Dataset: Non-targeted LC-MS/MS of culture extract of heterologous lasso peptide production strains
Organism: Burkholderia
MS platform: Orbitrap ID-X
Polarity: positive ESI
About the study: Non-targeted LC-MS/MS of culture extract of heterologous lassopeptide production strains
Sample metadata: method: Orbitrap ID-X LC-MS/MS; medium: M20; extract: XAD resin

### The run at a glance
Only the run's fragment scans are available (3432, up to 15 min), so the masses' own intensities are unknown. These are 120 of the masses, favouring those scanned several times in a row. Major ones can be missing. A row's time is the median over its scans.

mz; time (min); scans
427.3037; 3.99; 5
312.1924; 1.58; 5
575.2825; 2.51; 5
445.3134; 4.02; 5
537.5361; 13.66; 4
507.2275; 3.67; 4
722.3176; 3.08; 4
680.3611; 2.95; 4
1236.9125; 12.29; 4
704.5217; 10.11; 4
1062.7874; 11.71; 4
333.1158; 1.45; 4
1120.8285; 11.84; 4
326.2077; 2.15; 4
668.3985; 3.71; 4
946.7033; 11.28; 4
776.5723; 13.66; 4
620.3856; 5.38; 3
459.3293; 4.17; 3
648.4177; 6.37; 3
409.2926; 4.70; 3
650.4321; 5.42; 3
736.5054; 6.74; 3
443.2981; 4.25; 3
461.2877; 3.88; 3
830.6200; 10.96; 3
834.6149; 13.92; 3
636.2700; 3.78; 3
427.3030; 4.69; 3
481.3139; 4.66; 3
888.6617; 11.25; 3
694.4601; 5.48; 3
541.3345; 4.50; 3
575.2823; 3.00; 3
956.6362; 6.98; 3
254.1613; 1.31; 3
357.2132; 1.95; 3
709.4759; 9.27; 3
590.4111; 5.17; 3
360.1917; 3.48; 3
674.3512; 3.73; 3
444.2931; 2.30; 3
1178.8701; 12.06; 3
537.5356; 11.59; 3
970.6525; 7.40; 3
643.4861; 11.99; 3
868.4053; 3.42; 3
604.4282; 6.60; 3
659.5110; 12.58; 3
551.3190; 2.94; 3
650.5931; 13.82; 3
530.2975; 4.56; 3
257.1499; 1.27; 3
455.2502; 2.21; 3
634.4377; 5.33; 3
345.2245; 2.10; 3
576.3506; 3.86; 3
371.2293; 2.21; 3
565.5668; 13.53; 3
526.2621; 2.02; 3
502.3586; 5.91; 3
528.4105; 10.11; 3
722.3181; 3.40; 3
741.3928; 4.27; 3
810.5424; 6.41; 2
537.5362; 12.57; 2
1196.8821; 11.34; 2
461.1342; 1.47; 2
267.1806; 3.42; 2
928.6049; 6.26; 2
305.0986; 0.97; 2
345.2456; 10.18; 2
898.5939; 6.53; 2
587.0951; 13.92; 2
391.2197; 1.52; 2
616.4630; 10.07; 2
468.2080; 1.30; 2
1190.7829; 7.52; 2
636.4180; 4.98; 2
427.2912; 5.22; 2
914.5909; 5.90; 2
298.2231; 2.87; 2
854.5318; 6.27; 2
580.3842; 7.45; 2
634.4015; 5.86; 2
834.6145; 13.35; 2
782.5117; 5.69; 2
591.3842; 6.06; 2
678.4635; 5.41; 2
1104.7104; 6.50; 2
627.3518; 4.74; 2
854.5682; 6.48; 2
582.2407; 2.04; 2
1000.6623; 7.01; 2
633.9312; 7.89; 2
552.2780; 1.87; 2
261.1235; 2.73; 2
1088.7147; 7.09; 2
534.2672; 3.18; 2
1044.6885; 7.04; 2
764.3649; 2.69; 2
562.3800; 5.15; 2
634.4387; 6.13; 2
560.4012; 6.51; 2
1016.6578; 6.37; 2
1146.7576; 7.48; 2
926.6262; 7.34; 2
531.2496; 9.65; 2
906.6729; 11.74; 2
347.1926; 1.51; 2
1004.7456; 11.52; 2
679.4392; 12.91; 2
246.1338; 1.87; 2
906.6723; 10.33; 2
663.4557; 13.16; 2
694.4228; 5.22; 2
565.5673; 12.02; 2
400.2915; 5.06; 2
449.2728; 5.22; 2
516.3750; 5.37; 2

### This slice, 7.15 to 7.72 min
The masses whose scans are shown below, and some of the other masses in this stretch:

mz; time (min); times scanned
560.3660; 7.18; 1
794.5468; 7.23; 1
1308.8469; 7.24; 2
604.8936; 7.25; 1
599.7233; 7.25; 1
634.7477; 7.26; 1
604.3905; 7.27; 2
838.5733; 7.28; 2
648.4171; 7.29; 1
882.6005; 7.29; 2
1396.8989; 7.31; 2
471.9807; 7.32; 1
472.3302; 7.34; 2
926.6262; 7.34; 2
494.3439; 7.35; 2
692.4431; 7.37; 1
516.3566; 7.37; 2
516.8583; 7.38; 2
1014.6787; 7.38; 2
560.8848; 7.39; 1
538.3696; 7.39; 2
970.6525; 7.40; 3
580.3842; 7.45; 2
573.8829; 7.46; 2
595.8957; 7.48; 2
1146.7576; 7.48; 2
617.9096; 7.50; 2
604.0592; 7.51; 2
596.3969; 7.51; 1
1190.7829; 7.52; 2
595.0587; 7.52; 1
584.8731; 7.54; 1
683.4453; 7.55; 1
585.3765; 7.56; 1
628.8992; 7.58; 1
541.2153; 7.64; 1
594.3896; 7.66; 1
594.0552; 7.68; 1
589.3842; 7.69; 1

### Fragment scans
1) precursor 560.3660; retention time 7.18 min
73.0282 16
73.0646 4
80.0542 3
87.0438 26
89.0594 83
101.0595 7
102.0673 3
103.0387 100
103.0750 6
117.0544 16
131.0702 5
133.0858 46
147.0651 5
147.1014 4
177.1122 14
Ion C25H54NO12+, likely [M+NH4]+ of C25H50O12; structure open. (p = 0.98).
Chance of each structure for C25H50O12 [M+NH4]+:
  COCCOCCOCCOCCOCCOCCOCCOCCOCCOCC(=O)OC(C)(C)C 23%
  CC(C)(C)OC(=O)CCOCCOCCOCCOCCOCCOCCOCCOCCOCCO 17%
  COC(=O)CCOCCOCCOCCOCCOCCOCCOCCOCCOCCOC(C)C 6%
  not listed 54%
Peak assignments:
  m/z 177.1122 C8H17O4+
  m/z 147.1014 C7H15O3+
  m/z 147.0651 C6H11O4+
  m/z 131.0702 C6H11O3+
  m/z 117.0544 C5H9O3+
  m/z 103.0750 C5H11O2+
  m/z 103.0387 C4H7O3+
  m/z 101.0595 C5H9O2+
  m/z 89.0594 C4H9O2+
  m/z 87.0438 C4H7O2+
  m/z 73.0646 C4H9O+
  m/z 73.0282 C3H5O2+

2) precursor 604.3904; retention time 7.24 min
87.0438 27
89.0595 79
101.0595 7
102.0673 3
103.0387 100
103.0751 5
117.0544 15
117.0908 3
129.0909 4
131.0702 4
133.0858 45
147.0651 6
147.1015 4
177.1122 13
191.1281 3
Ion C27H58NO13+, likely [M+NH4]+ of C27H54O13; structure open. (p = 0.97). Class: Carboxylic acids and derivatives.
Chance of each structure for C27H54O13 [M+NH4]+:
  COCCOCCOCCOCCOCCOCCOCCOCCOCCOCCOCC(=O)OC(C)(C)C 10%
  not listed 90%
Peak assignments:
  m/z 177.1122 C8H17O4+
  m/z 147.1015 C7H15O3+
  m/z 147.0651 C6H11O4+
  m/z 117.0544 C5H9O3+
  m/z 103.0751 C5H11O2+
  m/z 103.0387 C4H7O3+
  m/z 101.0595 C5H9O2+
  m/z 89.0595 C4H9O2+
  m/z 87.0438 C4H7O2+

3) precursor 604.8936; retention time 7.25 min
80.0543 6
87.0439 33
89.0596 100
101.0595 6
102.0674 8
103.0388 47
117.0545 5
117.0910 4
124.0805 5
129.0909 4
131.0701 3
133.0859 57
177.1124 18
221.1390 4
Small ions: 117.0545 C5H9O3+, 103.0388 C4H7O3+, 101.0595 C5H9O2+, 89.0596 C4H9O2+, 87.0439 C4H7O2+. Commonly read as 89.0596 (polyethylene glycol unit), though other structures fit. No formula scored well. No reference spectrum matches.

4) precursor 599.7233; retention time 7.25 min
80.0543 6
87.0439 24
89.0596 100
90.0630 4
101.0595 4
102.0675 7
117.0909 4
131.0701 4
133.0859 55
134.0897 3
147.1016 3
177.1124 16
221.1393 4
Small ions: 89.0596 C4H9O2+, 87.0439 C4H7O2+. Commonly read as 89.0596 (polyethylene glycol unit), though other structures fit. No formula scored well. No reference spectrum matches.

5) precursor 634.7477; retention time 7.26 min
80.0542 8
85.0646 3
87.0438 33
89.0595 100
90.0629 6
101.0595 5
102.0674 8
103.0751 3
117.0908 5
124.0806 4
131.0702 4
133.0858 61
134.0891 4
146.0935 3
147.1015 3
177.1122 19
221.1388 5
Small ions: 117.0908 C6H13O2+, 89.0595 C4H9O2+, 87.0438 C4H7O2+. Commonly read as 89.0595 (polyethylene glycol unit), though other structures fit. No formula scored well. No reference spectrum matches.

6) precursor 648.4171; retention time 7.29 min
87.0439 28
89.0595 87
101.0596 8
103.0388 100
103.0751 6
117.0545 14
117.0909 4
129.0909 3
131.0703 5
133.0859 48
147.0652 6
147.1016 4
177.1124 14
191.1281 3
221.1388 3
Ion C29H62NO14+, likely [M+NH4]+ of C29H58O14; structure open. (p = 0.99). Class: Carboxylic acids and derivatives.
Chance of each structure for C29H58O14 [M+NH4]+:
  COCCOCCOCCOCCOCCOCCOCCOCCOCCOCCOCCOCC(=O)OC(C)(C)C 18%
  COC(=O)CCOCCOCCOCCOCCOCCOCCOCCOCCOCCOCCOCCOC(C)C 10%
  not listed 72%
Peak assignments:
  m/z 177.1124 C8H17O4+
  m/z 147.1016 C7H15O3+
  m/z 147.0652 C6H11O4+
  m/z 131.0703 C6H11O3+
  m/z 117.0545 C5H9O3+
  m/z 103.0751 C5H11O2+
  m/z 103.0388 C4H7O3+
  m/z 101.0596 C5H9O2+
  m/z 89.0595 C4H9O2+
  m/z 87.0439 C4H7O2+

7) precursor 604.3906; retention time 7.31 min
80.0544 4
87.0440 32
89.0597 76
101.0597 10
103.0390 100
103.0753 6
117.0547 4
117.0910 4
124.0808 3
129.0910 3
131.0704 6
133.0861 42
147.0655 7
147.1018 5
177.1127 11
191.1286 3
Ion C27H58NO13+, likely [M+NH4]+ of C27H54O13; structure open. (p = 0.97). Class: Carboxylic acids and derivatives.
Chance of each structure for C27H54O13 [M+NH4]+:
  COCCOCCOCCOCCOCCOCCOCCOCCOCCOCCOCC(=O)OC(C)(C)C 10%
  not listed 90%
Peak assignments:
  m/z 177.1127 C8H17O4+
  m/z 147.1018 C7H15O3+
  m/z 147.0655 C6H11O4+
  m/z 131.0704 C6H11O3+
  m/z 117.0547 C5H9O3+
  m/z 103.0753 C5H11O2+
  m/z 103.0390 C4H7O3+
  m/z 101.0597 C5H9O2+
  m/z 89.0597 C4H9O2+
  m/z 87.0440 C4H7O2+

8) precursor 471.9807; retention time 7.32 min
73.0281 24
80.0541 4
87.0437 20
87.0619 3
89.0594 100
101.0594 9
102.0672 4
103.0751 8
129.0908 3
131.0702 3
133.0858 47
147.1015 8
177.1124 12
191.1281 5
Small ions: 147.1015 C7H15O3+, 89.0594 C4H9O2+, 87.0437 C4H7O2+, 73.0281 C3H5O2+. Commonly read as 89.0594 (polyethylene glycol unit), though other structures fit. No formula scored well. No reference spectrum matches.

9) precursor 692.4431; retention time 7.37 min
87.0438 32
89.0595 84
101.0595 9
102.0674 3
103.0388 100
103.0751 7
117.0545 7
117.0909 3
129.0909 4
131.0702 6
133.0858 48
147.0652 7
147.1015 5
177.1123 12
Ion C31H66NO15+, likely [M+NH4]+ of C31H62O15; structure open. (p = 0.98). Class: Carboxylic acids and derivatives.
Chance of each structure for C31H62O15 [M+NH4]+:
  COCCOCCOCCOCCOCCOCCOCCOCCOCCOCCOCCOCCOCC(=O)OC(C)(C)C 12%
  COC(=O)CCOCCOCCOCCOCCOCCOCCOCCOCCOCCOCCOCCOCCOC(C)C 12%
  CC(C)(C)OC(=O)CCOCCOCCOCCOCCOCCOCCOCCOCCOCCOCCOCCOCCO 12%
  not listed 64%
Peak assignments:
  m/z 177.1123 C8H17O4+
  m/z 147.1015 C7H15O3+
  m/z 147.0652 C6H11O4+
  m/z 131.0702 C6H11O3+
  m/z 129.0909 C7H13O2+
  m/z 117.0545 C5H9O3+
  m/z 103.0751 C5H11O2+
  m/z 103.0388 C4H7O3+
  m/z 101.0595 C5H9O2+
  m/z 89.0595 C4H9O2+
  m/z 87.0438 C4H7O2+

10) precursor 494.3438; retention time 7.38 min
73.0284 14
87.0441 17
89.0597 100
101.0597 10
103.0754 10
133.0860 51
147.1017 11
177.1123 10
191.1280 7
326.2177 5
Small ions: 147.1017 C7H15O3+, 103.0754 C5H11O2+, 101.0597 C5H9O2+, 89.0597 C4H9O2+, 87.0441 C4H7O2+, 73.0284 C3H5O2+. Commonly read as 89.0597 (polyethylene glycol unit), though other structures fit. Candidate ion formulas, none certain: C23H48N3O8+ 0.09. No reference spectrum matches.

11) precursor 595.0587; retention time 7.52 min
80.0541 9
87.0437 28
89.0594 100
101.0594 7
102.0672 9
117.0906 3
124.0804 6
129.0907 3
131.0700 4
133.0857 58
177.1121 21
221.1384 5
Small ions: 89.0594 C4H9O2+, 87.0437 C4H7O2+. Commonly read as 89.0594 (polyethylene glycol unit), though other structures fit. Candidate ion formulas, none certain: C16H25N2O18P2+ 0.16. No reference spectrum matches.

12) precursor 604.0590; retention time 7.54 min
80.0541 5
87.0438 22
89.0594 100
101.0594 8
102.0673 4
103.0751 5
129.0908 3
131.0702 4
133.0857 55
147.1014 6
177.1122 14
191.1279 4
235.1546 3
Small ions: 147.1014 C7H15O3+, 89.0594 C4H9O2+, 87.0438 C4H7O2+. Commonly read as 89.0594 (polyethylene glycol unit), though other structures fit. No formula scored well. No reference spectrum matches.

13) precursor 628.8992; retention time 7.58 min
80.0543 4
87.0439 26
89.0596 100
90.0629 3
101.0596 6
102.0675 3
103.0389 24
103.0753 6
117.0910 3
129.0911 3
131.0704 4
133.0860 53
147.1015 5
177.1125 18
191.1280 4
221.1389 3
Small ions: 103.0753 C5H11O2+, 103.0389 C4H7O3+, 101.0596 C5H9O2+, 89.0596 C4H9O2+, 87.0439 C4H7O2+. Commonly read as 89.0596 (polyethylene glycol unit), though other structures fit. No formula scored well. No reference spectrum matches.

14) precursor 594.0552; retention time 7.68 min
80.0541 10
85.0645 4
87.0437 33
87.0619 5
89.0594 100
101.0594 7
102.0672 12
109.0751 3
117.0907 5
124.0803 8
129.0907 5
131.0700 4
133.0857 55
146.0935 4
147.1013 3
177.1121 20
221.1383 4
Small ions: 89.0594 C4H9O2+, 87.0437 C4H7O2+. Commonly read as 89.0594 (polyethylene glycol unit), though other structures fit. Candidate ion formulas, none certain: C18H21NNaO20+ 0.15. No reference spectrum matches.

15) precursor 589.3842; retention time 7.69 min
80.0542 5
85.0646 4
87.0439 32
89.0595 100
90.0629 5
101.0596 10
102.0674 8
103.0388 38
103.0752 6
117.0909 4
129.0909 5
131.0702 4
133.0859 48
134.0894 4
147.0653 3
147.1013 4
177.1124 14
Small ions: 103.0752 C5H11O2+, 103.0388 C4H7O3+, 101.0596 C5H9O2+, 89.0595 C4H9O2+, 87.0439 C4H7O2+. Commonly read as 89.0595 (polyethylene glycol unit), though other structures fit. Candidate ion formulas, none certain: C33H53N2O7+ 0.20. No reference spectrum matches.

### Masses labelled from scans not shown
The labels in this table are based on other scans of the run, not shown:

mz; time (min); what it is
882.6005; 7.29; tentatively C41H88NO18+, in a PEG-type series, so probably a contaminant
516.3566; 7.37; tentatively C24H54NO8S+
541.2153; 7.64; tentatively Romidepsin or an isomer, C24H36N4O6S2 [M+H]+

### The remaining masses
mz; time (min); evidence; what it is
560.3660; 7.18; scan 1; probably C25H50O12 [M+NH4]+
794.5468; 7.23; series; likely an ethoxylated polymer, in a series with steps of C2H4O
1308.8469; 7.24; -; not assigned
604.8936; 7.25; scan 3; not assigned
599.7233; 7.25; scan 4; not assigned
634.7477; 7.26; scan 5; not assigned
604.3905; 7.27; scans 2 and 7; probably C27H54O13 [M+NH4]+
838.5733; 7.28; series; likely an ethoxylated polymer, in a series with steps of C2H4O
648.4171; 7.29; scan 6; probably C29H58O14 [M+NH4]+
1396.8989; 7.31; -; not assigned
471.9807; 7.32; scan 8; not assigned
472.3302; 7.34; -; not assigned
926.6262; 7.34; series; likely an ethoxylated polymer, in a series with steps of C2H4O
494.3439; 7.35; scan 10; not assigned
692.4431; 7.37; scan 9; probably C31H62O15 [M+NH4]+
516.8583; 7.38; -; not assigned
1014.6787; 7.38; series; likely an ethoxylated polymer, in a series with steps of C2H4O
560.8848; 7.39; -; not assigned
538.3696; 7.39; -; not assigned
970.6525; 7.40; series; likely an ethoxylated polymer, in a series with steps of C2H4O
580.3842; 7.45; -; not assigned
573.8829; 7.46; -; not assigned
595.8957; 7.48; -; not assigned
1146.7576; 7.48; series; likely an ethoxylated polymer, in a series with steps of C2H4O
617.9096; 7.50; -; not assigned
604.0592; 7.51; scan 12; not assigned
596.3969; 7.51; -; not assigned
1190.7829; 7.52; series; likely an ethoxylated polymer, in a series with steps of C2H4O
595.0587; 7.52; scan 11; not assigned
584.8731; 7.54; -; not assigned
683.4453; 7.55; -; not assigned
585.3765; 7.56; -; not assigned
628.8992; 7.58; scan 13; not assigned
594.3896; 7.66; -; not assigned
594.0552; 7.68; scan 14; not assigned
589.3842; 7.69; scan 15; not assigned